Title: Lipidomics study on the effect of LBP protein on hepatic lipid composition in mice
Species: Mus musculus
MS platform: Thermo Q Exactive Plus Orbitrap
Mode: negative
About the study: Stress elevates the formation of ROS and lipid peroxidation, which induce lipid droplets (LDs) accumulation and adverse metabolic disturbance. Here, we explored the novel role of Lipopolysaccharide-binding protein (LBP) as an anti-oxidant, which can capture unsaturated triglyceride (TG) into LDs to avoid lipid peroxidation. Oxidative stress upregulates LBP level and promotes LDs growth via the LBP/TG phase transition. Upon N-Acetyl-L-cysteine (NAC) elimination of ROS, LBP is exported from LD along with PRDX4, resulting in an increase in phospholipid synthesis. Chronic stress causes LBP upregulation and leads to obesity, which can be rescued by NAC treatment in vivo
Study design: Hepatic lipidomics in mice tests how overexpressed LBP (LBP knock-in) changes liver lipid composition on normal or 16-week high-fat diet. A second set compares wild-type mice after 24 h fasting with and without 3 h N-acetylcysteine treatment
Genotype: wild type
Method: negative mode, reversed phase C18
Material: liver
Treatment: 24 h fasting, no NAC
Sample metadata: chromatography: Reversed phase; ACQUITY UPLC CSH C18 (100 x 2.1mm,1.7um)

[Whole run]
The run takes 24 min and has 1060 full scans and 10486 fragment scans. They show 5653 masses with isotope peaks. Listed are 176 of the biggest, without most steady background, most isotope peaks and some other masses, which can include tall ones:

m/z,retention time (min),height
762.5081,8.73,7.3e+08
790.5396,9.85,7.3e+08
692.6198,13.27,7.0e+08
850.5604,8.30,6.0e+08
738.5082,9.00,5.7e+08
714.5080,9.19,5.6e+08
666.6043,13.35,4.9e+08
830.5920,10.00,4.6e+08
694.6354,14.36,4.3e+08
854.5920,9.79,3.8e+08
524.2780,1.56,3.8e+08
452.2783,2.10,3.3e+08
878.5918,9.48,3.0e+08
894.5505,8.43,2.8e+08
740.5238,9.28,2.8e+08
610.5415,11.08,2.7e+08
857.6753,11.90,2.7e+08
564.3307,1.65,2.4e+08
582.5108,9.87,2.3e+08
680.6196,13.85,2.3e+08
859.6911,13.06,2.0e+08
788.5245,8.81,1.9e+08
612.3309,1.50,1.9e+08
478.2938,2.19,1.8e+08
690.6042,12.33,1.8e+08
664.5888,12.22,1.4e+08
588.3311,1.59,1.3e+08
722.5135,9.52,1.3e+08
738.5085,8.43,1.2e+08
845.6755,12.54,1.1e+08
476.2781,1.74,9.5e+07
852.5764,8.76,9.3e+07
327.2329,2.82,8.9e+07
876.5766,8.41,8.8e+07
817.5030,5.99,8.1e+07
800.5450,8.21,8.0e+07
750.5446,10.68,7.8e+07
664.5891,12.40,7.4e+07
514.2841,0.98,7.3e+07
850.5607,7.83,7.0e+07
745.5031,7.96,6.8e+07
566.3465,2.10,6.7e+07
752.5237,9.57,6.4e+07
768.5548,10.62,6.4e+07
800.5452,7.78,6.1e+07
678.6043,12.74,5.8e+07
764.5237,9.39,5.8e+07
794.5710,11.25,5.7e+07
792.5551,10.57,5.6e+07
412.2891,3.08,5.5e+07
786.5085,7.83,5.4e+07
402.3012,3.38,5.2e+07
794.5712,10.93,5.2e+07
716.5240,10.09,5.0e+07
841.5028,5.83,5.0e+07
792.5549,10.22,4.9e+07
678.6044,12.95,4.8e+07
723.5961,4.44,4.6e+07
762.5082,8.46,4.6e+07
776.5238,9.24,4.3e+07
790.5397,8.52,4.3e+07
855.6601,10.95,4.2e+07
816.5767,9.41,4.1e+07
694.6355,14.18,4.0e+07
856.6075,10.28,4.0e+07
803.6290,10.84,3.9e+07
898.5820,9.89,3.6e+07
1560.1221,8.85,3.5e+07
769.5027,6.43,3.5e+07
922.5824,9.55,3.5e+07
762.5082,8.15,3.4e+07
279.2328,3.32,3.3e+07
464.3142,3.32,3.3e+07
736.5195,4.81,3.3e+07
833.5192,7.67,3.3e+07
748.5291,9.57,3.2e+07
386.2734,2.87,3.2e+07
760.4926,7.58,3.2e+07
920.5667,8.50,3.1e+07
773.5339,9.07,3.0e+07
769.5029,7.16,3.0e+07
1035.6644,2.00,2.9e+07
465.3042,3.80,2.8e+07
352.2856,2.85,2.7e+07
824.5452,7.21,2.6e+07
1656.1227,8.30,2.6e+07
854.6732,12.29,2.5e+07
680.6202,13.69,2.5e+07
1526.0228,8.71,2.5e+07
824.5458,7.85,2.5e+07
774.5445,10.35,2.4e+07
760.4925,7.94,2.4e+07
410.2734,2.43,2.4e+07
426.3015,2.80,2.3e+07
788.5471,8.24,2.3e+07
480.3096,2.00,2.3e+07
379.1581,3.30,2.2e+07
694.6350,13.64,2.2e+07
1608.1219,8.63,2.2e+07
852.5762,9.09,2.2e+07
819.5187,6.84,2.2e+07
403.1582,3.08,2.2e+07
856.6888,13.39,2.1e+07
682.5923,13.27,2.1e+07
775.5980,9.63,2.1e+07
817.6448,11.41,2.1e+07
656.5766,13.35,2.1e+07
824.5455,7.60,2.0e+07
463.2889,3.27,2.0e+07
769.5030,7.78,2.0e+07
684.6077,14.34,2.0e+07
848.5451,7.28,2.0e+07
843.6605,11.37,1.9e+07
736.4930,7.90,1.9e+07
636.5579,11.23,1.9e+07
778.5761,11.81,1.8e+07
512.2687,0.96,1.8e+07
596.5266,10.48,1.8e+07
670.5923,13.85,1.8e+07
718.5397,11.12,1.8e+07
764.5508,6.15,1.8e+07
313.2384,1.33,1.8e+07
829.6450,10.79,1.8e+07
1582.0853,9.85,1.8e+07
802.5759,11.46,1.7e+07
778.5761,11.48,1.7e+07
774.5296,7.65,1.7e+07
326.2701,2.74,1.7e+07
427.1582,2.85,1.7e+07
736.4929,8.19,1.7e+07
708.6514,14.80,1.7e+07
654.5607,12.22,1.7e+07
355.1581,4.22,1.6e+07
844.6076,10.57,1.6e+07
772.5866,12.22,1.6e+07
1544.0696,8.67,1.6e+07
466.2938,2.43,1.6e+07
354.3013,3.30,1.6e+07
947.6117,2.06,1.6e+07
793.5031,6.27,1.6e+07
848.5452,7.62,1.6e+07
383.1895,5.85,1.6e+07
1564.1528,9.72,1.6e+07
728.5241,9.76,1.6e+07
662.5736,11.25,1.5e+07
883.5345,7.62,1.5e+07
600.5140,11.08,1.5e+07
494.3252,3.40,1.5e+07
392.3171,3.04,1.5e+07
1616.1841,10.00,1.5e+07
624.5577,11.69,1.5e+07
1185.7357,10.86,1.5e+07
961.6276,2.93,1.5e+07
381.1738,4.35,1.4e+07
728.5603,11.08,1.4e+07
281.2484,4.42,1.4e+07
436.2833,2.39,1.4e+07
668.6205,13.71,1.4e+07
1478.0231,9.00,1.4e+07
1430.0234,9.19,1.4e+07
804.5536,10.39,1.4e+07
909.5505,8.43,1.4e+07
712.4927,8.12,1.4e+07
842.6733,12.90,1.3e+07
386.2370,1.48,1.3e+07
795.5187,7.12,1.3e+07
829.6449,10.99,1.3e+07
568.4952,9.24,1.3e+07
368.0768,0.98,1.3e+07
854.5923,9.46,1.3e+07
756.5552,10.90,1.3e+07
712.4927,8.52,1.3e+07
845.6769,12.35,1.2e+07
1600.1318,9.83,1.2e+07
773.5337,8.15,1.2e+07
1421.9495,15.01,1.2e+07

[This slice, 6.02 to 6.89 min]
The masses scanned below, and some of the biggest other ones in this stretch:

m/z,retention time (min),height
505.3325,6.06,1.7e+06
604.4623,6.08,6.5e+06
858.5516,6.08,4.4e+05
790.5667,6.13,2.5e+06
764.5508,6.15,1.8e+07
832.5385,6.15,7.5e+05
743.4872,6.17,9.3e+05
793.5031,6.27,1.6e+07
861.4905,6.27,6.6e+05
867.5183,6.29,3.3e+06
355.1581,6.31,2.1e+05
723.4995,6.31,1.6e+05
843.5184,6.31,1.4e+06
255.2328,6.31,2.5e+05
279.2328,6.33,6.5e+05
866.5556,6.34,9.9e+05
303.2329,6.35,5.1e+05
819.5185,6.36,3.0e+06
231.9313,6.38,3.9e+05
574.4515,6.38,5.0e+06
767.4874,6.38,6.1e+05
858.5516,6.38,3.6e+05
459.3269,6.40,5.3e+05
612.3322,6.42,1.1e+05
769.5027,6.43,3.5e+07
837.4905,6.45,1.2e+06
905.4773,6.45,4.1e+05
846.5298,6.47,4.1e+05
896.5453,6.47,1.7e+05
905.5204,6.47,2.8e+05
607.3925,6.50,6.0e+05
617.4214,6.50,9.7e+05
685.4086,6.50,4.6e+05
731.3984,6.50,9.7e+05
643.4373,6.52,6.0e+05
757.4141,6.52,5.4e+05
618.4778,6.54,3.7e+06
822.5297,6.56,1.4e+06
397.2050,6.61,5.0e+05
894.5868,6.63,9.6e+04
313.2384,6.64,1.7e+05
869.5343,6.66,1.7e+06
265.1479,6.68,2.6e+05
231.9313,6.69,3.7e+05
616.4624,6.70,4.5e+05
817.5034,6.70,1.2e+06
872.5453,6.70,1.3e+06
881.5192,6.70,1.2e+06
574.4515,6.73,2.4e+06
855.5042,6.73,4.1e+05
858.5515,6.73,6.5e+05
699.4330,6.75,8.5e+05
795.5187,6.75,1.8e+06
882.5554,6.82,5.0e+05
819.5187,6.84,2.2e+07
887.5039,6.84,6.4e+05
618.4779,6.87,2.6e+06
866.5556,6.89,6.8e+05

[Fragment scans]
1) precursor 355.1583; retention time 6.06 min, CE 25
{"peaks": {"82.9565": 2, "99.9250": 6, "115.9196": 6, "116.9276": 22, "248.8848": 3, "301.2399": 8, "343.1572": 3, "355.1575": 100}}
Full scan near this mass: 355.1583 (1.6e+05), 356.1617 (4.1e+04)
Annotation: Reads as iron adduct ion (FeC17H31O4-).

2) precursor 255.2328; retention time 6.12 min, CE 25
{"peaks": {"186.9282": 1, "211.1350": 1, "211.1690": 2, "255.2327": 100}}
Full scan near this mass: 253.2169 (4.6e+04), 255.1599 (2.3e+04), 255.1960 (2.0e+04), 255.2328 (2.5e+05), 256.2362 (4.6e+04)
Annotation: Reads as inorganic or metal-containing ion. A better scan would help confirm this.

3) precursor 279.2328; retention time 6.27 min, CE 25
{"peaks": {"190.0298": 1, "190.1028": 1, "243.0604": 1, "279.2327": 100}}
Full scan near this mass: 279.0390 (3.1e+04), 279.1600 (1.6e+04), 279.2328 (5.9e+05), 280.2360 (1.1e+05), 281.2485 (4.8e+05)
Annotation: Best ion formula, uncertain: C18H31O2-. May be an in-source fragment.

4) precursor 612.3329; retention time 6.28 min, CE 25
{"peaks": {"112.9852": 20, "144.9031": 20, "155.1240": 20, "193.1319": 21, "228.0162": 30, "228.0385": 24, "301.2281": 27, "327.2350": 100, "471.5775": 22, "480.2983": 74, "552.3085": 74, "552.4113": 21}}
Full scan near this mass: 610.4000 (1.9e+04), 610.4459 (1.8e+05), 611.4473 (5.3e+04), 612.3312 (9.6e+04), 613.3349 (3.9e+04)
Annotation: Composition C31H51NO9P-; not identified further. A better scan would help confirm this.

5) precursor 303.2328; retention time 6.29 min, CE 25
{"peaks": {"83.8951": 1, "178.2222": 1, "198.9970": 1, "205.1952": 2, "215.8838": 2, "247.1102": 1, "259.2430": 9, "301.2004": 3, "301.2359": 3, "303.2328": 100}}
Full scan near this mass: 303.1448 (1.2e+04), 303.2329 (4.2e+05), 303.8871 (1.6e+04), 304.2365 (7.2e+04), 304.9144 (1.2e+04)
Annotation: Best ion formula, uncertain: C20H31O2-. May be an in-source fragment.

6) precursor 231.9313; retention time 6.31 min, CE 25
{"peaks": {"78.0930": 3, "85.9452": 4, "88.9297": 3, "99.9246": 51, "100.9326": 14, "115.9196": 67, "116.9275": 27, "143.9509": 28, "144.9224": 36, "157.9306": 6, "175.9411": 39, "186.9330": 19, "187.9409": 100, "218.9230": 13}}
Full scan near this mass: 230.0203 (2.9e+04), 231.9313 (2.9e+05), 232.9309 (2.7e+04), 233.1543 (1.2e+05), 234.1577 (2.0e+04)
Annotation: Reads as inorganic or metal-containing ion.

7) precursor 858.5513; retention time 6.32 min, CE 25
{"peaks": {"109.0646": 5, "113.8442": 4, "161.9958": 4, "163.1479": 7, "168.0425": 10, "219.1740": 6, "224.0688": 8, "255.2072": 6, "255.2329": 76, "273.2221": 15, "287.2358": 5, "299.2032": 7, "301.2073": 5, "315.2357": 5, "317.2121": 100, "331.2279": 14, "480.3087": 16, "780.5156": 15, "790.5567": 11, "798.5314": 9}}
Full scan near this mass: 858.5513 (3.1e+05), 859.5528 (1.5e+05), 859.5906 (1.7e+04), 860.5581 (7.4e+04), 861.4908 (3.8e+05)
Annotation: Likely the lipid PC 36:4;O2 (C44H80NO10P, [M+HCOO]-).
Annotated peaks:
- m/z 161.9958 C4H5NO4P-
- m/z 168.0425 C4H11NO4P-
- m/z 224.0688 C7H15NO5P-
- m/z 255.2329 C16H31O2-
- m/z 273.2221 C19H29O-
- m/z 317.2121 C20H29O3-
- m/z 331.2279 C21H31O3-
- m/z 480.3087 C23H47NO7P-

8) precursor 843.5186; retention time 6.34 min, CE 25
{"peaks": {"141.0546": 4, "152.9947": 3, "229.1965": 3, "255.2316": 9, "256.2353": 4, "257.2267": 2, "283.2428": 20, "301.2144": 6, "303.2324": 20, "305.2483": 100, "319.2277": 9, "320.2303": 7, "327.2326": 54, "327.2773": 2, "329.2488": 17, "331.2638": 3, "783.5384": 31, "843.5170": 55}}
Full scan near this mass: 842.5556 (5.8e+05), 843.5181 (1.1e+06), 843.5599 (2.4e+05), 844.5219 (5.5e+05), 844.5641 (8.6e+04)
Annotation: [M-H]- of PG 20:3_22:6, C48H77O10P (rule-based lipid annotation). Double-bond positions are not determined.
Annotated peaks:
- m/z 283.2428 C21H31-
- m/z 303.2324 C20H31O2-
- m/z 305.2483 C20H33O2-
- m/z 319.2277 C20H31O3-
- m/z 327.2326 C22H31O2-
- m/z 329.2488 C22H33O2-
- m/z 843.5170 C48H76O10P- (precursor)

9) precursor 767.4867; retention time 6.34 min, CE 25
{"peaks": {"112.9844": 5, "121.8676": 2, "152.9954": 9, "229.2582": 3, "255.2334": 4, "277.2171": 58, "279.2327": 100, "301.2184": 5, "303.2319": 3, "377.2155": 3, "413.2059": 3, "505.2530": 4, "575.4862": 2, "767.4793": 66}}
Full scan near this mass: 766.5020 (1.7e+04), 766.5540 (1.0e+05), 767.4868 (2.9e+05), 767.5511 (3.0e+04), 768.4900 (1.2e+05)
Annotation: Fragments are those of a phosphatidylglycerol (or its isomer BMP). Mass fits PG 18:2_18:3, C42H73O10P, as [M-H]-. Chain lengths come from the fragments; sn-positions and double-bond positions are open.
Annotated peaks:
- m/z 152.9954 C3H6O5P-
- m/z 277.2171 C18H29O2-
- m/z 279.2327 C18H31O2-
- m/z 767.4793 C42H72O10P- (precursor)

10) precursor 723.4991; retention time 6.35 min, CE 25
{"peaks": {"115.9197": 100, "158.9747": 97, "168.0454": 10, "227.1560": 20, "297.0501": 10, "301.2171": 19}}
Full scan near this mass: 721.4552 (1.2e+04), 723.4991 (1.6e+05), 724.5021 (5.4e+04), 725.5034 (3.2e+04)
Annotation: Best ion formula, uncertain: C41H72O8P-. This ion alone may not settle the call. Much of the strong signal is not assigned to this ion.

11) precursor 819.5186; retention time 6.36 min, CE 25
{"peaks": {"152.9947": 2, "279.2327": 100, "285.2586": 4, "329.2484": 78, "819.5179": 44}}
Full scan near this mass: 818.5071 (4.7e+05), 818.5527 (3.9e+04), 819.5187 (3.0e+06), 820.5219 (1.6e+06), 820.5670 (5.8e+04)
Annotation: phosphatidylglycerol (or its isomer BMP); PG 18:2_22:5; C46H77O10P; [M-H]-.
Annotated peaks:
- m/z 279.2327 C18H31O2-
- m/z 285.2586 C21H33-
- m/z 329.2484 C22H33O2-
- m/z 819.5179 C46H76O10P- (precursor)

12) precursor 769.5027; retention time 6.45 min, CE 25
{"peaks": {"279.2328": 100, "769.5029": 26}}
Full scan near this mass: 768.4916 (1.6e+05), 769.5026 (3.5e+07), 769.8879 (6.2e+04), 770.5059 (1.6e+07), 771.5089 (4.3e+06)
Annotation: Likely formula C42H75O10P ([M-H]-, ion C42H74O10P-). Likely class: Glycerophospholipids.
Annotated peaks:
- m/z 279.2328 C18H31O2-
- m/z 769.5029 C42H74O10P- (precursor)

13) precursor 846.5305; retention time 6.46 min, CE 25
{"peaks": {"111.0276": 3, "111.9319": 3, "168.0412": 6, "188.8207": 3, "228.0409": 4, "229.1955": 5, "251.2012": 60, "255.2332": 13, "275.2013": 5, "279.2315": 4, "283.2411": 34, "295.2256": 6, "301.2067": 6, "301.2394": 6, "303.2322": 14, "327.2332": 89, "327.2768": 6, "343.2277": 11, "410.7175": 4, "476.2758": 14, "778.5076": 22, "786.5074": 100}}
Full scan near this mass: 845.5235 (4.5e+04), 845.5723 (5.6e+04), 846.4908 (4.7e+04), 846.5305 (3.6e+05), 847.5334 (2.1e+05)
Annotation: PC 16:2_22:6, C46H76NO8P, [M+HCOO]-; phosphatidylcholine by its class-specific fragments. Chain lengths come from the fragments; sn-positions and double-bond positions are open.
Annotated peaks:
- m/z 229.1955 C17H25-
- m/z 251.2012 C16H27O2-
- m/z 255.2332 C16H31O2-
- m/z 275.2013 C18H27O2-
- m/z 303.2322 C20H31O2-
- m/z 327.2332 C22H31O2-
- m/z 343.2277 C22H31O3-
- m/z 786.5074 C45H73NO8P- loss of C2H4O2

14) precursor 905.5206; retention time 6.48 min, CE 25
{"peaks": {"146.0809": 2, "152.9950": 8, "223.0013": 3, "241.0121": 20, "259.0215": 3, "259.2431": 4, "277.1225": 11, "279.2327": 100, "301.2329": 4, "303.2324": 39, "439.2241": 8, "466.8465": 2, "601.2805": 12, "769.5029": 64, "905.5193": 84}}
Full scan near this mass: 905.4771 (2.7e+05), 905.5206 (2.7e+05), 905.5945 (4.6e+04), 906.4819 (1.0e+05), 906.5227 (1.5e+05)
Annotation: Likely formula C49H79O13P ([M-H]-, ion C49H78O13P-). Likely class: Glycerophospholipids.
Annotated peaks:
- m/z 152.9950 C3H6O5P-
- m/z 241.0121 C6H10O8P-
- m/z 277.1225 C19H17O2-
- m/z 279.2327 C18H31O2-
- m/z 303.2324 C20H31O2-
- m/z 439.2241 C23H36O6P-
- m/z 769.5029 C42H74O10P-
- m/z 905.5193 C49H78O13P- (precursor)

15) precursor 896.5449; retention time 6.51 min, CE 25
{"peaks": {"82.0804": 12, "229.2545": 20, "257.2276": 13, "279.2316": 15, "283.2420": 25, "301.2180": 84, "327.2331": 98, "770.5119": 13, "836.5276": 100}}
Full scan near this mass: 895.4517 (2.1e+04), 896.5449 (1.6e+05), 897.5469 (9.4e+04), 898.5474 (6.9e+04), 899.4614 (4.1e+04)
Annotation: PC 20:5_22:6, C50H78NO8P, [M+HCOO]-; phosphatidylcholine by its class-specific fragments. Chain lengths come from the fragments; sn-positions and double-bond positions are open.
Annotated peaks:
- m/z 229.2545 C15H33O-
- m/z 257.2276 C19H29-
- m/z 283.2420 C21H31-
- m/z 301.2180 C20H29O2-
- m/z 327.2331 C22H31O2-
- m/z 770.5119 C45H73NO7P-

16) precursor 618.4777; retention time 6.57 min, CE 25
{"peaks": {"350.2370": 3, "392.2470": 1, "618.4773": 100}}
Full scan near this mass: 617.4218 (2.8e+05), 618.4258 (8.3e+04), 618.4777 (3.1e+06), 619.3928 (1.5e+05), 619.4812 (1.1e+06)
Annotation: Likely formula C34H69NO6S ([M-H]-, ion C34H68NO6S-). Likely class: Fatty Acyls.
Structure candidates for C34H69NO6S [M-H]-, most likely first:
- 0.39 Sulfobacin A, CC(C)CCCCCCCCCCCC(O)CC(=O)NC(CS(=O)(=O)O)C(O)CCCCCCCCCCCC(C)C
- 0.61 other
Annotated peaks:
- m/z 350.2370 C17H36NO4S-
- m/z 392.2470 C19H38NO5S-
- m/z 618.4773 C34H68NO6S- (precursor)

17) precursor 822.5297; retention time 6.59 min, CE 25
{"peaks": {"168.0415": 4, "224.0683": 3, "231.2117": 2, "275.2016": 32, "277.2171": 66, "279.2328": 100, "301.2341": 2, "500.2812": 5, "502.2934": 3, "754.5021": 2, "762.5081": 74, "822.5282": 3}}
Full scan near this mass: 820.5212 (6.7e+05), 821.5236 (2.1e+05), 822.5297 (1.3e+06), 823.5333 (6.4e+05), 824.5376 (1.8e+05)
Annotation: Lipid: PC 36:6 (C44H76NO8P, [M+HCOO]-). Only the total of carbons and double bonds is known.
Annotated peaks:
- m/z 275.2016 C18H27O2-
- m/z 277.2171 C18H29O2-
- m/z 279.2328 C18H31O2-
- m/z 762.5081 C43H73NO8P- loss of C2H4O2
- m/z 822.5282 C45H77NO10P- (precursor)

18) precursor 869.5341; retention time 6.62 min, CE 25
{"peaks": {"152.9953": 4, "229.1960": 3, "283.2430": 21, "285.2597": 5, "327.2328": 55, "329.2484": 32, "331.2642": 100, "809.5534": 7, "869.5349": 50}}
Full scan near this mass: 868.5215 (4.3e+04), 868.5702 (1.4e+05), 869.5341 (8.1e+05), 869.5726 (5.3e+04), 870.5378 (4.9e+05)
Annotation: [M-H]- of PG 44:10, C50H79O10P (rule-based lipid annotation). Sum composition; the individual chains are not resolved.
Annotated peaks:
- m/z 283.2430 C21H31-
- m/z 327.2328 C22H31O2-
- m/z 329.2484 C22H33O2-
- m/z 331.2642 C22H35O2-
- m/z 869.5349 C50H78O10P- (precursor)

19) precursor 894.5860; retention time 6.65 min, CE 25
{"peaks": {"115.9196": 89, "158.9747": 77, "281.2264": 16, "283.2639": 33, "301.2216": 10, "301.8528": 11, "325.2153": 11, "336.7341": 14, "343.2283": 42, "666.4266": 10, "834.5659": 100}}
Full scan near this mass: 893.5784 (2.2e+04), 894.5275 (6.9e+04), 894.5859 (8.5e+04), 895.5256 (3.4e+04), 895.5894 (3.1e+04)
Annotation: Lipid PC 40:6;O (C48H84NO9P, [M+HCOO]-); chains and positions are not fixed.
Annotated peaks:
- m/z 281.2264 C21H29-
- m/z 283.2639 C18H35O2-
- m/z 325.2153 C15H34O5P-
- m/z 343.2283 C22H31O3-
- m/z 834.5659 C47H81NO9P- loss of C2H4O2

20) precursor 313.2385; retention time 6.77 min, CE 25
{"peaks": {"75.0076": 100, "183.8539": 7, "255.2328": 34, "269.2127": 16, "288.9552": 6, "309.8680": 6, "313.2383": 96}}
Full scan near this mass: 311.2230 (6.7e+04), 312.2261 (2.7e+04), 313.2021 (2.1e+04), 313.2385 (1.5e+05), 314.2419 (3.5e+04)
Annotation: Likely formula C18H34O4 ([M-H]-, ion C18H33O4-).

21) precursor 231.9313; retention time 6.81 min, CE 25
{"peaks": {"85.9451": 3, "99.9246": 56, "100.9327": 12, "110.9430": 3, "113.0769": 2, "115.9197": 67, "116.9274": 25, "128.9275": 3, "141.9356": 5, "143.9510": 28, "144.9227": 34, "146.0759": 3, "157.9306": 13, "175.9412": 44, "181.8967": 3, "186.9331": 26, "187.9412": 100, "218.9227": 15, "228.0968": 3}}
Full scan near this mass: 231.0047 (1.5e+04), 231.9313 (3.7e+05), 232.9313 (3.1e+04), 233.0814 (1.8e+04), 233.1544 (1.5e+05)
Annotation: Reads as inorganic or metal-containing ion.

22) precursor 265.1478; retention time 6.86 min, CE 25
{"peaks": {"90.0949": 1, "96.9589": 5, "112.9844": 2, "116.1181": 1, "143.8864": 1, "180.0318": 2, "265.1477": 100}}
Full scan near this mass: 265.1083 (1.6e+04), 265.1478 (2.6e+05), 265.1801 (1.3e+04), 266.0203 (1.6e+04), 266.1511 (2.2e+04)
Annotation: Reads as inorganic or metal-containing ion. A better scan would help confirm this.

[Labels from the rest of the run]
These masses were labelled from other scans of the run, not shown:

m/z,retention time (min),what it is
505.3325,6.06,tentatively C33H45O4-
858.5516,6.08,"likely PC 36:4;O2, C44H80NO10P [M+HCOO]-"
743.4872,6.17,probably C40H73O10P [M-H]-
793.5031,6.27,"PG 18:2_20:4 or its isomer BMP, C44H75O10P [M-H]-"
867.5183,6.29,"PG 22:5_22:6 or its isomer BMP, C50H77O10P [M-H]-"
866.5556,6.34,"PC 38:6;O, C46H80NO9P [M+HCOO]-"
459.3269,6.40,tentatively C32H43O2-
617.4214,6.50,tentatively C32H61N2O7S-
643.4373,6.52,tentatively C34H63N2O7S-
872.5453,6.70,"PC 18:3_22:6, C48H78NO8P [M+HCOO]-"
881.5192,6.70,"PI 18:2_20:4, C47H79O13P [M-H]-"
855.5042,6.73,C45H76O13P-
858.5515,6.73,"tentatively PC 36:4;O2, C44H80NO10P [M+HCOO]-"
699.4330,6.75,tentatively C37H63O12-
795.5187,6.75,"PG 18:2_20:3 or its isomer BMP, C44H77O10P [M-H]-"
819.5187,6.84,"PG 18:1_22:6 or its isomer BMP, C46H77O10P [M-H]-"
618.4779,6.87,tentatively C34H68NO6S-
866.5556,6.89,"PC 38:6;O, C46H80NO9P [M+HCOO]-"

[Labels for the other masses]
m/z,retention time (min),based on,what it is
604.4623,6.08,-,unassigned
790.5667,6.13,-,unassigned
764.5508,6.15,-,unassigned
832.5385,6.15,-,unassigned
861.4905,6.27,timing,probably [M-H+HCOONa]- of the molecule that gives 793.5031 (PG 18:2_20:4 or its isomer BMP)
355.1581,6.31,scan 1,probably an iron adduct ion
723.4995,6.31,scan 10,tentatively C41H72O8P- (the spectrum may be mixed)
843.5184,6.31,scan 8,"PG 20:3_22:6 or its isomer BMP, C48H77O10P [M-H]-"
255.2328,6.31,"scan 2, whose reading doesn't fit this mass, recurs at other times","unassigned (perhaps background, or a peak's tail)"
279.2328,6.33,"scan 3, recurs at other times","tentatively C18H31O2- (perhaps background, or a peak's tail)"
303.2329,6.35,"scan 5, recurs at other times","tentatively C20H31O2- (perhaps background, or a peak's tail)"
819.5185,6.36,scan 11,"PG 18:2_22:5 or its isomer BMP, C46H77O10P [M-H]-"
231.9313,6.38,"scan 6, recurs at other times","probably an inorganic or metal-containing ion (perhaps background, or a peak's tail)"
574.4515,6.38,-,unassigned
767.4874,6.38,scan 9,"PG 18:2_18:3 or its isomer BMP, C42H73O10P [M-H]-"
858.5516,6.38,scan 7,"likely PC 36:4;O2, C44H80NO10P [M+HCOO]-"
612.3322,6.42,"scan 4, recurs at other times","probably C31H51NO9P- (perhaps background, or a peak's tail)"
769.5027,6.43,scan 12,probably C42H75O10P [M-H]-
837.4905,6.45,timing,probably [M-H+HCOONa]- of the molecule that gives 769.5027 (C42H75O10P)
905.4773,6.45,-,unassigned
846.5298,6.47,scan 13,"PC 16:2_22:6, C46H76NO8P [M+HCOO]-"
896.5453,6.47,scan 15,"PC 20:5_22:6, C50H78NO8P [M+HCOO]-"
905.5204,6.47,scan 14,probably C49H79O13P [M-H]-
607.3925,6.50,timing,probably [M+Cl]- of the molecule that gives 617.4214 (tentatively C31H60N2O5S)
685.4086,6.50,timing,probably [M+HCOO+HCOONa]- of the molecule that gives 617.4214 (tentatively C31H60N2O5S)
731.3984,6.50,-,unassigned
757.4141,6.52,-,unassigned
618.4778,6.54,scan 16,probably C34H69NO6S [M-H]-
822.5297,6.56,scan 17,"PC 36:6, C44H76NO8P [M+HCOO]-"
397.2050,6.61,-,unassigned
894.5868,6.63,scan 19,"PC 40:6;O, C48H84NO9P [M+HCOO]-"
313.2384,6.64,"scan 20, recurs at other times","probably C18H34O4 [M-H]- (perhaps background, or a peak's tail)"
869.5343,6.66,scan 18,"PG 44:10 or its isomer BMP, C50H79O10P [M-H]-"
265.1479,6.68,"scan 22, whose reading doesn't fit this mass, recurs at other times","unassigned (perhaps background, or a peak's tail)"
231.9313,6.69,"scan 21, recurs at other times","probably an inorganic or metal-containing ion (perhaps background, or a peak's tail)"
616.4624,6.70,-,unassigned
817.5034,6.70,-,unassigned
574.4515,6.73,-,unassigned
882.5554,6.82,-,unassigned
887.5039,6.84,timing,probably [M-H+HCOONa]- of the molecule that gives 819.5187 (PG 18:1_22:6 or its isomer BMP)

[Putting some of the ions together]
- At 6.27 min, 2 masses probably come from one molecule, PG 18:2_20:4 or its isomer BMP (C44H75O10P): 793.5031 [M-H]- and 861.4905 [M-H+HCOONa]-.
- At 6.43 min, 2 masses probably come from one molecule, C42H75O10P: 769.5027 [M-H]- and 837.4905 [M-H+HCOONa]-.
- At 6.50 min, 3 masses probably come from one molecule, C31H60N2O5S: 617.4214 [M+HCOO]-, 607.3925 [M+Cl]- and 685.4086 [M+HCOO+HCOONa]-.
- At 6.84 min, 2 masses probably come from one molecule, PG 18:1_22:6 or its isomer BMP (C46H77O10P): 819.5187 [M-H]- and 887.5039 [M-H+HCOONa]-.